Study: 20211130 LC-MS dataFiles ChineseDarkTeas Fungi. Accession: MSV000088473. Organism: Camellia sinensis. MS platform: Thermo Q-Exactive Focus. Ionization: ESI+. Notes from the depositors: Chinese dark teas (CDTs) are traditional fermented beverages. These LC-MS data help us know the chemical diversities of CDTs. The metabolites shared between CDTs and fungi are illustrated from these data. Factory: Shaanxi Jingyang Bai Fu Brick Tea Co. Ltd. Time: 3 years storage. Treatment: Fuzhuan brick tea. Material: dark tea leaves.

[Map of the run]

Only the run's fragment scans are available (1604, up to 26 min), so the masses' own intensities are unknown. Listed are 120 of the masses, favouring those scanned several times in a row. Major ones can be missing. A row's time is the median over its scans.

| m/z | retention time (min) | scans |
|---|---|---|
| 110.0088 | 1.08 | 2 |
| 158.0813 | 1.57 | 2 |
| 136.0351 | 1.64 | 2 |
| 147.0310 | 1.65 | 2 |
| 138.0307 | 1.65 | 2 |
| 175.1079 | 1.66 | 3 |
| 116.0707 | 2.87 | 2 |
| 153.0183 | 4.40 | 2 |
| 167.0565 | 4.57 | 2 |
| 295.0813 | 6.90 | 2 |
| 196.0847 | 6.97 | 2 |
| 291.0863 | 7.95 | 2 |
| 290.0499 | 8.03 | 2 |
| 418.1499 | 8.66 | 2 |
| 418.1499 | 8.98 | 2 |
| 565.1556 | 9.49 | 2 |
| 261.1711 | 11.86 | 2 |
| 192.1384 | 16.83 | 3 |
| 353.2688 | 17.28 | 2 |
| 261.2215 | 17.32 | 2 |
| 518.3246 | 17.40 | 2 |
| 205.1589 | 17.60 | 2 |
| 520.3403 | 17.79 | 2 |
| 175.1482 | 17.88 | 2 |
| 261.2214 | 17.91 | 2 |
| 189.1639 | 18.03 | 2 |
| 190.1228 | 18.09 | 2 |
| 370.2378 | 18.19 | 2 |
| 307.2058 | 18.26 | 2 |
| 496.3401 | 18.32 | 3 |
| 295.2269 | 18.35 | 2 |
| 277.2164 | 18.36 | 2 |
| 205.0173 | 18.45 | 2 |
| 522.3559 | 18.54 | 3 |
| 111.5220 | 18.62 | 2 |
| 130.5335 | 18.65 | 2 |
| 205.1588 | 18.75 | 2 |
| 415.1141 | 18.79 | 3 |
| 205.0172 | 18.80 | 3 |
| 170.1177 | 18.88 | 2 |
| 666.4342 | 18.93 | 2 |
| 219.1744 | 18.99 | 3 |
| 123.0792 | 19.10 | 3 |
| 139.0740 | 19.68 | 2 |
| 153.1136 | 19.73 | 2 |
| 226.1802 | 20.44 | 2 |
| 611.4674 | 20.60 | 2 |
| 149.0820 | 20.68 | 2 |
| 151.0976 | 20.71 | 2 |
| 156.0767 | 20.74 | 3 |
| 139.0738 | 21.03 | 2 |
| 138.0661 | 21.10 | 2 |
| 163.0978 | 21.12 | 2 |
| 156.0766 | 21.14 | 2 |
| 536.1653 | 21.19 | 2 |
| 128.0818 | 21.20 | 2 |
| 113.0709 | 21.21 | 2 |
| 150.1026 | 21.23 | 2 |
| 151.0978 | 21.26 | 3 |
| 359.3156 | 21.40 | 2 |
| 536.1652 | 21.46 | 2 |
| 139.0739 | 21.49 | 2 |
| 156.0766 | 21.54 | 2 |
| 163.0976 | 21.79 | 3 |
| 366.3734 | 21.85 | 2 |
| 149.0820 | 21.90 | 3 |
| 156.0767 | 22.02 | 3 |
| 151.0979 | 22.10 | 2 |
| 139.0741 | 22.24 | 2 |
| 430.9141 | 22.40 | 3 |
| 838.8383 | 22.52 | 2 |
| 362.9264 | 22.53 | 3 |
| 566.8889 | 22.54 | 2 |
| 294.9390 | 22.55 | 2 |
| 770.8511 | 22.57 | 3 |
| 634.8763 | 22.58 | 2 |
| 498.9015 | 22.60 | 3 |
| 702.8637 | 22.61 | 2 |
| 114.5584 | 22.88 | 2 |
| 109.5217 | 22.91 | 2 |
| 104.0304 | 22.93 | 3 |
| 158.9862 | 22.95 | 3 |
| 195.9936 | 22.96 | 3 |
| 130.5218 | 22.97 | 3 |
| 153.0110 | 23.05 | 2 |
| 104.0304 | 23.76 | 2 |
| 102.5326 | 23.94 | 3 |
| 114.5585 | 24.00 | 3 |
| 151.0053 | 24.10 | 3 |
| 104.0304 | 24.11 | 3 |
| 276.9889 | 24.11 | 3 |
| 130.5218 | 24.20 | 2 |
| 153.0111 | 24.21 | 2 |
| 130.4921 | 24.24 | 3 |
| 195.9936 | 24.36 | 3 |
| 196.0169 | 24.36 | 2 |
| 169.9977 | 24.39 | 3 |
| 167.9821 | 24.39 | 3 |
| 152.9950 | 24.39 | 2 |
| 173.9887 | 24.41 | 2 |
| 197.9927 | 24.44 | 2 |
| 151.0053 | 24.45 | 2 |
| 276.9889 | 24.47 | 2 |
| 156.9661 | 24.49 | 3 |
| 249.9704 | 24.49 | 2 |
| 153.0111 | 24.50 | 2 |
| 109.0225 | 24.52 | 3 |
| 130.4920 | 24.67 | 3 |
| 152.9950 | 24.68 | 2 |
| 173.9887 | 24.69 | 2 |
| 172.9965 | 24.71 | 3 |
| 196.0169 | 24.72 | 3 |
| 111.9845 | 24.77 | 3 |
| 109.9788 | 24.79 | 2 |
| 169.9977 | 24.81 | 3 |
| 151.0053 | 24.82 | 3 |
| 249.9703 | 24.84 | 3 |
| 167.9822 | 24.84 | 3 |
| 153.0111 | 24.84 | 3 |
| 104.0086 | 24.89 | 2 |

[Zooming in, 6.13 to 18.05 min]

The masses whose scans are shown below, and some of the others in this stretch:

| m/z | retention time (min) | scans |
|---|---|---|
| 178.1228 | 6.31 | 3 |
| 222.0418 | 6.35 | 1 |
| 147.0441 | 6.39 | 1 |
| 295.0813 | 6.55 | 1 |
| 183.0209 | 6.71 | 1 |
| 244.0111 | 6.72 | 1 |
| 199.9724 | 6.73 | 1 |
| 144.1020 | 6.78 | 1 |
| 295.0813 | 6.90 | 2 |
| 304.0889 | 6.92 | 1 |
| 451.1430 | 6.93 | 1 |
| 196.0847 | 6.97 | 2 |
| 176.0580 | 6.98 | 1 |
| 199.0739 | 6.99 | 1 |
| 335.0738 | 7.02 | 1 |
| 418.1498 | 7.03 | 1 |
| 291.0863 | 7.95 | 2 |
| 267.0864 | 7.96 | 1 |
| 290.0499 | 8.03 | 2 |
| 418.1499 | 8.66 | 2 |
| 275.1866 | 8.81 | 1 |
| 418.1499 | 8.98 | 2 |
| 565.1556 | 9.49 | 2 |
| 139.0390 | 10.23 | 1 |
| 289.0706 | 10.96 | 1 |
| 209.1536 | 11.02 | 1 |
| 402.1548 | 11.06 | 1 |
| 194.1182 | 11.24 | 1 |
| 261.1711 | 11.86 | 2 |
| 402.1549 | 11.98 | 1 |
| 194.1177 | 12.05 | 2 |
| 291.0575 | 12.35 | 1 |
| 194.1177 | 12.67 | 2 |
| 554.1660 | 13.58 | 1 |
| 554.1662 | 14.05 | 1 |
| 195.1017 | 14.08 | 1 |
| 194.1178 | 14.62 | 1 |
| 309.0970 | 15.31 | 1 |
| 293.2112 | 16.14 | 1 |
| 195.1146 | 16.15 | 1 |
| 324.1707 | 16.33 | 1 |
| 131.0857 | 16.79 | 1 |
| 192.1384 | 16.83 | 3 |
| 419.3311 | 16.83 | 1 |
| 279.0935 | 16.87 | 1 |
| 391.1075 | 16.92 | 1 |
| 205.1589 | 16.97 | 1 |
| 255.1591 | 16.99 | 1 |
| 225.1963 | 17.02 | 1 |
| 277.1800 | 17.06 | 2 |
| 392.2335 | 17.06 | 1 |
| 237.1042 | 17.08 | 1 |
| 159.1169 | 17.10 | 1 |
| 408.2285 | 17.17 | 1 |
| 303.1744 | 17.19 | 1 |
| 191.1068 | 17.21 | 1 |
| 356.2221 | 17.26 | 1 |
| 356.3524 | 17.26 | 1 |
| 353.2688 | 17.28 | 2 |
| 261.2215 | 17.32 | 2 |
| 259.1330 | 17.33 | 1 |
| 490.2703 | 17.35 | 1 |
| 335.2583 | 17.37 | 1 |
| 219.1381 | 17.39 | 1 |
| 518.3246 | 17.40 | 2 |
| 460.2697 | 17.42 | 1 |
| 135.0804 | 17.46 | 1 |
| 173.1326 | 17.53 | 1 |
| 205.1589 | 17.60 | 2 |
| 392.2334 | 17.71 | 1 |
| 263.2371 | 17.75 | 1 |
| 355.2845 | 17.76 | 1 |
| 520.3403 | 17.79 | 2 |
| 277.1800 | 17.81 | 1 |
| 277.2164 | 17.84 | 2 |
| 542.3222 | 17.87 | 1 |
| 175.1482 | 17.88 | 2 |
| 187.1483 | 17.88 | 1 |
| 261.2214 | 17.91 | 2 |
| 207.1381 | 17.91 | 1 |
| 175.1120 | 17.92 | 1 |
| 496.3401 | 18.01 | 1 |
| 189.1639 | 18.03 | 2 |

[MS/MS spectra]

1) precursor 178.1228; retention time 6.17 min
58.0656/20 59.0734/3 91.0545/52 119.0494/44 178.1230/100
The ion is C11H16NO+.
Structure candidates for C11H16NO [M]+, most likely first: (3-formylphenyl)methyl-trimethylazanium, C[N+](C)(C)Cc1cccc(C=O)c1: 0.34; (2-formylphenyl)methyl-trimethylazanium, C[N+](C)(C)Cc1ccccc1C=O: 0.27; trimethyl(phenacyl)azanium, C[N+](C)(C)CC(=O)c1ccccc1: 0.16; (4-formylphenyl)methyl-trimethylazanium, C[N+](C)(C)Cc1ccc(C=O)cc1: 0.04; none of these: 0.19
Peaks: 58.0656 C3H8N+ (loss of C8H8O); 91.0545 C7H7+ (loss of C4H9NO); 119.0494 C8H7O+ (loss of C3H9N); 178.1230 C11H16NO+ (precursor)

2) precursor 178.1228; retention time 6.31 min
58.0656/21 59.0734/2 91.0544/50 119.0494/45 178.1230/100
The ion is C11H16NO+. Likely class: Benzene and substituted derivatives.
Structure candidates for C11H16NO [M]+, most likely first: (3-formylphenyl)methyl-trimethylazanium, C[N+](C)(C)Cc1cccc(C=O)c1: 0.34; (2-formylphenyl)methyl-trimethylazanium, C[N+](C)(C)Cc1ccccc1C=O: 0.27; trimethyl(phenacyl)azanium, C[N+](C)(C)CC(=O)c1ccccc1: 0.16; (4-formylphenyl)methyl-trimethylazanium, C[N+](C)(C)Cc1ccc(C=O)cc1: 0.04; none of these: 0.19
Peaks: 58.0656 C3H8N+ (loss of C8H8O); 91.0544 C7H7+ (loss of C4H9NO); 119.0494 C8H7O+ (loss of C3H9N); 178.1230 C11H16NO+ (precursor)

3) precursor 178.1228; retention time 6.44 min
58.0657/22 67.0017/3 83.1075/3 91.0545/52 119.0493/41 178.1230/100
Ion C11H16NO+, likely [M+H]+ of C11H15NO; structure open.
Peaks: 58.0657 C3H8N+ (loss of C8H8O); 91.0545 C7H7+ (loss of C4H9NO); 119.0493 C8H7O+ (loss of C3H9N); 178.1230 C11H16NO+ (precursor)

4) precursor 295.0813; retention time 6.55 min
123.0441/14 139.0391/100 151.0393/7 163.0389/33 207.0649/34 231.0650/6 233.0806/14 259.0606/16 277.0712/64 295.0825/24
Ion C14H15O7+, likely [M+H]+ of C14H14O7; structure open.
Peaks: 123.0441 C7H7O2+ (loss of C7H8O5); 139.0391 C7H7O3+ (loss of C7H8O4); 151.0393 C8H7O3+ (loss of C6H8O4); 163.0389 C9H7O3+ (loss of C5H8O4); 207.0649 C11H11O4+ (loss of C3H4O3); 231.0650 C13H11O4+ (loss of CH2O2 + H2O); 233.0806 C13H13O4+ (loss of CH2O3); 259.0606 C14H11O5+ (loss of 2 H2O); 277.0712 C14H13O6+ (loss of H2O); 295.0825 C14H15O7+ (precursor)

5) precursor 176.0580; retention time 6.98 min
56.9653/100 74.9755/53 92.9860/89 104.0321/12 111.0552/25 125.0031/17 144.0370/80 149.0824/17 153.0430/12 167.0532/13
Likely calcium adduct ion: CaC3H12N4O2+.

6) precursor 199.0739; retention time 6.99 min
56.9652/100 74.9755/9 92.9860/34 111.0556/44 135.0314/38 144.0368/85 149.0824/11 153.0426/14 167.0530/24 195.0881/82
Low-mass fragments fit 149.0824 C7H9N4+. Formula: undetermined. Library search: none.

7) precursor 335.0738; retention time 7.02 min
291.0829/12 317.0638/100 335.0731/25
Ion formula probably C14H16NaO8+.
Peaks: 317.0638 C14H14NaO7+ (loss of H2O); 335.0731 C14H16NaO8+ (precursor)

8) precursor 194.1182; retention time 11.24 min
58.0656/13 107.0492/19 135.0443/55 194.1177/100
Ion C11H16NO2+, likely [M]+ of C11H16NO2; structure open.
Structure candidates for C11H16NO2 [M]+, most likely first: (4-carboxyphenyl)methyl-trimethylazanium, C[N+](C)(C)Cc1ccc(C(=O)O)cc1: 0.52; (3-carboxyphenyl)methyl-trimethylazanium, C[N+](C)(C)Cc1cccc(C(=O)O)c1: 0.06; none of these: 0.42
Peaks: 58.0656 C3H8N+ (loss of C8H8O2); 107.0492 C7H7O+ (loss of C4H9NO); 135.0443 C8H7O2+ (loss of C3H9N); 194.1177 C11H16NO2+ (precursor)

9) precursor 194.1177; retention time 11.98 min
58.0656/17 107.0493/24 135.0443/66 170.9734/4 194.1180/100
Ion C11H16NO2+, likely [M]+ of C11H16NO2; structure open.
Structure candidates for C11H16NO2 [M]+, most likely first: (4-carboxyphenyl)methyl-trimethylazanium, C[N+](C)(C)Cc1ccc(C(=O)O)cc1: 0.52; (3-carboxyphenyl)methyl-trimethylazanium, C[N+](C)(C)Cc1cccc(C(=O)O)c1: 0.06; none of these: 0.42
Peaks: 58.0656 C3H8N+ (loss of C8H8O2); 107.0493 C7H7O+ (loss of C4H9NO); 135.0443 C8H7O2+ (loss of C3H9N); 194.1180 C11H16NO2+ (precursor)

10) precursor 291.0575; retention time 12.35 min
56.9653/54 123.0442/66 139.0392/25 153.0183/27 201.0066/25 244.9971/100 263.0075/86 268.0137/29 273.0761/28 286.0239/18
Low-mass fragments fit 139.0392 C7H7O3+, 123.0442 C7H7O2+. Formula: undetermined. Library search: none.

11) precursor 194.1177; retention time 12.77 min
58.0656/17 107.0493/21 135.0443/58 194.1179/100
Ion C11H16NO2+, likely [M]+ of C11H16NO2; structure open.
Structure candidates for C11H16NO2 [M]+, most likely first: (4-carboxyphenyl)methyl-trimethylazanium, C[N+](C)(C)Cc1ccc(C(=O)O)cc1: 0.52; (3-carboxyphenyl)methyl-trimethylazanium, C[N+](C)(C)Cc1cccc(C(=O)O)c1: 0.06; none of these: 0.42
Peaks: 58.0656 C3H8N+ (loss of C8H8O2); 107.0493 C7H7O+ (loss of C4H9NO); 135.0443 C8H7O2+ (loss of C3H9N); 194.1179 C11H16NO2+ (precursor)

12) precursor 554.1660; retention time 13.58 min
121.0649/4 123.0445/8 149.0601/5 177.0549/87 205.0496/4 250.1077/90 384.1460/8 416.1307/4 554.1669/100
[M+H]+ of C28H27NO11; best candidate, uncertain: Purines I-IV gallate, CCN1C(=O)CCC1c1c(O)cc(O)c2c1OC(c1ccc(O)c(O)c1)C(OC(=O)c1cc(O)c(O)c(O)c1)C2. Likely class: Flavonoids.
Structure candidates for C28H27NO11 [M+H]+, most likely first: Purines I-IV gallate, CCN1C(=O)CCC1c1c(O)cc(O)c2c1OC(c1ccc(O)c(O)c1)C(OC(=O)c1cc(O)c(O)c(O)c1)C2: 0.61; none of these: 0.39
Peaks: 121.0649 C8H9O+; 123.0445 C7H7O2+; 149.0601 C9H9O2+; 177.0549 C10H9O3+; 205.0496 C11H9O4+; 250.1077 C13H16NO4+; 384.1460 C21H22NO6+ (loss of C7H6O5); 554.1669 C28H28NO11+ (precursor)

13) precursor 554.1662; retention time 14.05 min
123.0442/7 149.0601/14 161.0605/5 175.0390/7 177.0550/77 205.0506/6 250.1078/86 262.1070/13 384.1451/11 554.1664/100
[M+H]+ of C28H27NO11; best candidate, uncertain: Purines I-IV gallate, CCN1C(=O)CCC1c1c(O)cc(O)c2c1OC(c1ccc(O)c(O)c1)C(OC(=O)c1cc(O)c(O)c(O)c1)C2.
Structure candidates for C28H27NO11 [M+H]+, most likely first: Purines I-IV gallate, CCN1C(=O)CCC1c1c(O)cc(O)c2c1OC(c1ccc(O)c(O)c1)C(OC(=O)c1cc(O)c(O)c(O)c1)C2: 0.62; none of these: 0.38
Peaks: 123.0442 C7H7O2+; 149.0601 C9H9O2+; 161.0605 C10H9O2+; 175.0390 C10H7O3+; 177.0550 C10H9O3+; 205.0506 C11H9O4+; 250.1078 C13H16NO4+; 262.1070 C14H16NO4+; 384.1451 C21H22NO6+ (loss of C7H6O5); 554.1664 C28H28NO11+ (precursor)

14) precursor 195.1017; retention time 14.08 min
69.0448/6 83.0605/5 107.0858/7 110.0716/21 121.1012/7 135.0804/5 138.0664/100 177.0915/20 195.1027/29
Ion formula probably C11H15O3+.

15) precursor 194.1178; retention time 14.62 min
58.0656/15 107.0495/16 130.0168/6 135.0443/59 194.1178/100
Ion C11H16NO2+, likely [M]+ of C11H16NO2; structure open.
Structure candidates for C11H16NO2 [M]+, most likely first: (4-carboxyphenyl)methyl-trimethylazanium, C[N+](C)(C)Cc1ccc(C(=O)O)cc1: 0.52; (3-carboxyphenyl)methyl-trimethylazanium, C[N+](C)(C)Cc1cccc(C(=O)O)c1: 0.06; none of these: 0.42
Peaks: 58.0656 C3H8N+ (loss of C8H8O2); 107.0495 C7H7O+ (loss of C4H9NO); 135.0443 C8H7O2+ (loss of C3H9N); 194.1178 C11H16NO2+ (precursor)

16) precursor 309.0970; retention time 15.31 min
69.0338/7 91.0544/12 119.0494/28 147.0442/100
The ion is C15H17O7+. Likely class: Cinnamic acids and derivatives.
Peaks: 69.0338 C4H5O+; 91.0544 C7H7+; 119.0494 C8H7O+ (loss of C7H10O6); 147.0442 C9H7O2+ (loss of C6H10O5)

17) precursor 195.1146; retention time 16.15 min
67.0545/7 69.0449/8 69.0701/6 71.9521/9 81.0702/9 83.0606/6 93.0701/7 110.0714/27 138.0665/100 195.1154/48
Ion formula probably C8H20O3P+. This spectrum alone may not be enough to confirm it.

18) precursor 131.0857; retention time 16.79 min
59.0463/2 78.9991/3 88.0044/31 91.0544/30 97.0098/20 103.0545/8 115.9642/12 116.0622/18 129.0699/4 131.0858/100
Ion formula probably C10H11+.

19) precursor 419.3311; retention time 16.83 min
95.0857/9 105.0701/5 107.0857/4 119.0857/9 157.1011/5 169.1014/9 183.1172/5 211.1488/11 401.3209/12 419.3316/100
The ion is C30H43O+.
Peaks: 95.0857 C7H11+; 105.0701 C8H9+; 107.0857 C8H11+; 119.0857 C9H11+; 157.1011 C12H13+; 169.1014 C13H13+; 183.1172 C14H15+; 211.1488 C16H19+; 401.3209 C30H41+ (loss of H2O); 419.3316 C30H43O+ (precursor)

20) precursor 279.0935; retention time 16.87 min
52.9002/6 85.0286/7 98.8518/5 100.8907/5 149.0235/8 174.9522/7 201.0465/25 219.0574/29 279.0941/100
Ion formula probably C18H16OP+.

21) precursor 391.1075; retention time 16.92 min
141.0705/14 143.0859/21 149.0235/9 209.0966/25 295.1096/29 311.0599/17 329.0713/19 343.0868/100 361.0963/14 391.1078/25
Losses from the precursor: CH2O to 361.0963. Ranked ion formulas (unconfirmed): C16H25O7P2+, score 0.74. If right, neutral C16H24O7P2, [M+H]+. Under C16H25O7P2+: assigned product ions: 361.0963 C15H23O6P2+, 343.0868 C15H21O5P2+, 329.0713 C14H19O5P2+, 311.0599 C14H17O4P2+, 295.1096 C15H20O4P+, 209.0966 C15H13O+, 149.0235 C8H5O3+, 143.0859 C11H11+, 141.0705 C11H9+. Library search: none.

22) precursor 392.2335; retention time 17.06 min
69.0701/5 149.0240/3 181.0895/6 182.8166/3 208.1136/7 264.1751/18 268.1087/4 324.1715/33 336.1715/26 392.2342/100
Ion C24H30N3O2+, likely [M+H]+ of C24H29N3O2; structure open.
Structure candidates for C24H29N3O2 [M+H]+, most likely first: isoechinulin A, C=CC(C)(C)c1[nH]c2ccc(CC=C(C)C)cc2c1C=C1NC(=O)C(C)NC1=O: 0.19; Neoechinulin D, C=CC(C)(C)c1[nH]c2cc(CC=C(C)C)ccc2c1C=C1N=C(O)C(C)N=C1O: 0.14; variecolorin G, C=CC(C)(C)c1[nH]c2c(CC=C(C)C)cccc2c1C=C1N=C(O)C(C)N=C1O: 0.03; none of these: 0.64
Peaks: 69.0701 C5H9+; 181.0895 C13H11N+•; 264.1751 C19H22N+ (loss of C5H8N2O2); 268.1087 C15H14N3O2+ (loss of C9H16); 324.1715 C19H22N3O2+ (loss of C5H8); 336.1715 C20H22N3O2+ (loss of C4H8); 392.2342 C24H30N3O2+ (precursor)

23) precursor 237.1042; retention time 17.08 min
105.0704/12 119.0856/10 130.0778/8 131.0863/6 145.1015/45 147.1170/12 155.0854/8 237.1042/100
Low-mass fragments fit 147.1170 C11H15+, 145.1015 C11H13+, 119.0856 C9H11+, 105.0704 C8H9+. Ranked ion formulas (unconfirmed): C13H18O2P+, score 0.19; C15H18K+, score 0.11. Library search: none.

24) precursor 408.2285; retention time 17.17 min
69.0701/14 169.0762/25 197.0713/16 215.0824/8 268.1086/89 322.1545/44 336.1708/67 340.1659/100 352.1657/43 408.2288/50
Ion C24H30N3O3+, likely [M+H]+ of C24H29N3O3; structure open.
Peaks: 69.0701 C5H9+; 169.0762 C11H9N2+; 197.0713 C12H9N2O+; 215.0824 C12H11N2O2+ (loss of C12H19NO); 268.1086 C15H14N3O2+ (loss of C9H16O); 336.1708 C20H22N3O2+ (loss of C4H8O); 340.1659 C19H22N3O3+ (loss of C5H8); 352.1657 C20H22N3O3+ (loss of C4H8); 408.2288 C24H30N3O3+ (precursor)

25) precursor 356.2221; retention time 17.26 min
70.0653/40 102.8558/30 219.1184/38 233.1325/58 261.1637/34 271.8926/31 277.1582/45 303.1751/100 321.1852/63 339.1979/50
Ion formula probably C22H30NO3+.
Peaks: 261.1637 C20H21+; 277.1582 C20H21O+; 303.1751 C22H23O+ (loss of 2 H2O + NH3); 321.1852 C22H25O2+ (loss of H2O + NH3)

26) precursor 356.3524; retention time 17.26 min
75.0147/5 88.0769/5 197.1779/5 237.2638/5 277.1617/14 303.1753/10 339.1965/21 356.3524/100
Ion formula probably C22H46NO2+.

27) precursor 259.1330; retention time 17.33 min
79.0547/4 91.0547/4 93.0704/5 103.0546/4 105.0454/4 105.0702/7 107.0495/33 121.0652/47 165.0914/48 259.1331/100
The ion is C16H19O3+. Likely class: Stilbenes.
Peaks: 79.0547 C6H7+ (loss of C10H12O3); 91.0547 C7H7+ (loss of C9H12O3); 93.0704 C7H9+ (loss of C9H10O3); 103.0546 C8H7+ (loss of C8H12O3); 105.0702 C8H9+ (loss of C8H10O3); 107.0495 C7H7O+ (loss of C9H12O2); 121.0652 C8H9O+ (loss of C8H10O2); 165.0914 C10H13O2+ (loss of C6H6O); 259.1331 C16H19O3+ (precursor)

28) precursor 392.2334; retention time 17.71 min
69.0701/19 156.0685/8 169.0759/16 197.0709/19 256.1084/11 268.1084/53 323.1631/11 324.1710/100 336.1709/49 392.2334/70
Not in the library, but it fragments like neoechinulin A (C=CC(C)(C)c1[nH]c2ccccc2c1C=C1NC(=O)C(C)NC1=O) offset by +68.0626 = +C5H8. Formula C24H29N3O2, [M+H]+. The link is tentative.
Peaks: 69.0701 C5H9+; 169.0759 C11H9N2+; 197.0709 C12H9N2O+ (loss of C12H21NO); 256.1084 C14H14N3O2+ (loss of C10H16); 268.1084 C15H14N3O2+ (loss of C9H16); 323.1631 C19H21N3O2+•; 324.1710 C19H22N3O2+ (loss of C5H8); 336.1709 C20H22N3O2+ (loss of C4H8); 392.2334 C24H30N3O2+ (precursor)

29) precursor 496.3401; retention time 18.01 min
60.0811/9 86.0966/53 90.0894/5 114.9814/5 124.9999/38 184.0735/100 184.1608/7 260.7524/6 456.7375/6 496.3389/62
The ion is C24H51NO7P+. Likely class: Glycerophospholipids.
Peaks: 60.0811 C3H10N+; 86.0966 C5H12N+; 124.9999 C2H6O4P+; 184.0735 C5H15NO4P+; 496.3389 C24H51NO7P+ (precursor)

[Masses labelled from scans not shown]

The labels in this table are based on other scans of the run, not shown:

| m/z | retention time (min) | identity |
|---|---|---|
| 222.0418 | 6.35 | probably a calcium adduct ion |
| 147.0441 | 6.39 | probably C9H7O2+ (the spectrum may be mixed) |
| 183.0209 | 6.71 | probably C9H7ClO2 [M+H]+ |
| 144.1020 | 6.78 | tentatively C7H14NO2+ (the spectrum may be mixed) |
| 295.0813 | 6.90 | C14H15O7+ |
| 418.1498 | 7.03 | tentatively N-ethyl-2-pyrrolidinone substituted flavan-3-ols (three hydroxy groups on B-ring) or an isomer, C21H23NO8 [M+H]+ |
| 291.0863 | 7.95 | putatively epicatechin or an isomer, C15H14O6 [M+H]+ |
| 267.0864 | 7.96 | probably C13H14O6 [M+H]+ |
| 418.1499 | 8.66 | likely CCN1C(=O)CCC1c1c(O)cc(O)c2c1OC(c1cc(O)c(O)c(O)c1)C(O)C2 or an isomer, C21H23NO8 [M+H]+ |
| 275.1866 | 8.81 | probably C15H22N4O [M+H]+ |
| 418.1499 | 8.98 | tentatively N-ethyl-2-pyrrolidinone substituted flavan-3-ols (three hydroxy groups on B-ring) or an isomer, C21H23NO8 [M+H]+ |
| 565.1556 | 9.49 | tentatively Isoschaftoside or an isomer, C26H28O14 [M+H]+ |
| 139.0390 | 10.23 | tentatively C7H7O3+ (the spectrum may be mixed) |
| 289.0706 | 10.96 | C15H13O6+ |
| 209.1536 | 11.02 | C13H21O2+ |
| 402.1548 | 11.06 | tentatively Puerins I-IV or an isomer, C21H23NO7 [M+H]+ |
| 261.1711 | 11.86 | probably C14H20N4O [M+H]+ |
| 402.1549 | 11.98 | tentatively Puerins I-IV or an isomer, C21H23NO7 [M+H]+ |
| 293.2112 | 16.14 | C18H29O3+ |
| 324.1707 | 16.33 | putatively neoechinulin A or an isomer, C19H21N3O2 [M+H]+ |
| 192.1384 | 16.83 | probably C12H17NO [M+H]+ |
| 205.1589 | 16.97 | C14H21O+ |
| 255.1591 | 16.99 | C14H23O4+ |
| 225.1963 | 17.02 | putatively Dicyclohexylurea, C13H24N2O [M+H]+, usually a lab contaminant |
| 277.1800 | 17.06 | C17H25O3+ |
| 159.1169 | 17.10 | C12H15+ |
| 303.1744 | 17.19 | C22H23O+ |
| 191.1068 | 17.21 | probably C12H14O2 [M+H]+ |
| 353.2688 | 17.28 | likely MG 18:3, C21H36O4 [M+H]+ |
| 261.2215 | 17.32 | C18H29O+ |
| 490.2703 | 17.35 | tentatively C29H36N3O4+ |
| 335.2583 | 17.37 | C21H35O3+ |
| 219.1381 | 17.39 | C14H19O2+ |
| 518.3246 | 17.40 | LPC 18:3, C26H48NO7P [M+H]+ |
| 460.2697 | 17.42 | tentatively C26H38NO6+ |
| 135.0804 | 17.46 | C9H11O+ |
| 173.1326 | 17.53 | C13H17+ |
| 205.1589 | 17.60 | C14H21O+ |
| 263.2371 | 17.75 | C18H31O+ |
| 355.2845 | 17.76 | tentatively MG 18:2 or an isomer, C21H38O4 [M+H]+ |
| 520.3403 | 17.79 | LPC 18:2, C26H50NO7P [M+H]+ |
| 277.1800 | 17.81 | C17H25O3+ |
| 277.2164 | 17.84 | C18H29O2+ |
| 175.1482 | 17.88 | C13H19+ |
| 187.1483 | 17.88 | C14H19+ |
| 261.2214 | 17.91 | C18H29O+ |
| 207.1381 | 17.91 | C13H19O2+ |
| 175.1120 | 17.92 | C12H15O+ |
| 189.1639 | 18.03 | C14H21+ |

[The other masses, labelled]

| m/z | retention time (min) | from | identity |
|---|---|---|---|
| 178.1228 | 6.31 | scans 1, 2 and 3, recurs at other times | probably C11H15NO [M+H]+ (perhaps background, or a peak's tail) |
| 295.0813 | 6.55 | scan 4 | probably C14H14O7 [M+H]+ |
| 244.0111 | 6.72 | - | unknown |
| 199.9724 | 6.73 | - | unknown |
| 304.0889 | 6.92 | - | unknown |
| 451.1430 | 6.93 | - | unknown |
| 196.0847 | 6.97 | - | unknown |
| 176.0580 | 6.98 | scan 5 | probably a calcium adduct ion |
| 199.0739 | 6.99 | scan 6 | unknown |
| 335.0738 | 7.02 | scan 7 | tentatively C14H16NaO8+ |
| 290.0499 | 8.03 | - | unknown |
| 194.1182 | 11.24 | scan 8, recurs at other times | probably C11H16NO2 [M]+ (perhaps background, or a peak's tail) |
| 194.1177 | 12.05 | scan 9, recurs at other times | probably C11H16NO2 [M]+ (perhaps background, or a peak's tail) |
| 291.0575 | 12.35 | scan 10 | unknown |
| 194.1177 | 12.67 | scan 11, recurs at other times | probably C11H16NO2 [M]+ (perhaps background, or a peak's tail) |
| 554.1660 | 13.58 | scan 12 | tentatively Purines I-IV gallate, C28H27NO11 [M+H]+ |
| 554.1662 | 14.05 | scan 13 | tentatively Purines I-IV gallate, C28H27NO11 [M+H]+ |
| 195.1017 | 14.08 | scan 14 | tentatively C11H15O3+ |
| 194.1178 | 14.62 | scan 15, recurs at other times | probably C11H16NO2 [M]+ (perhaps background, or a peak's tail) |
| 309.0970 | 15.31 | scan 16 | C15H17O7+ |
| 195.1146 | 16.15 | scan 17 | tentatively C8H20O3P+ |
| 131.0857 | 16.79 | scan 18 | tentatively C10H11+ |
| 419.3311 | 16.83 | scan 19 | C30H43O+ |
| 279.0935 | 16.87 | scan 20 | tentatively C18H16OP+ |
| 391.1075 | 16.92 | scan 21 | unknown |
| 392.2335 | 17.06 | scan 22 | probably C24H29N3O2 [M+H]+ |
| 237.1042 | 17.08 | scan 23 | unknown |
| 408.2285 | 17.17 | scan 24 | probably C24H29N3O3 [M+H]+ |
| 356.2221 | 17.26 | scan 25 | tentatively C22H30NO3+ |
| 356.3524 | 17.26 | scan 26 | tentatively C22H46NO2+ |
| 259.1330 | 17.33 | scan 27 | C16H19O3+ |
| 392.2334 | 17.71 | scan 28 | probably C24H29N3O2 [M+H]+ |
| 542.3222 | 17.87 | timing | probably [M+Na]+ of the molecule that gives 520.3403 (LPC 18:2) |
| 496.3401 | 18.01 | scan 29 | C24H51NO7P+ |

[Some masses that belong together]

- At 17.79 min, 2 masses probably come from one molecule, LPC 18:2 (C26H50NO7P): 520.3403 [M+H]+ and 542.3222 [M+Na]+.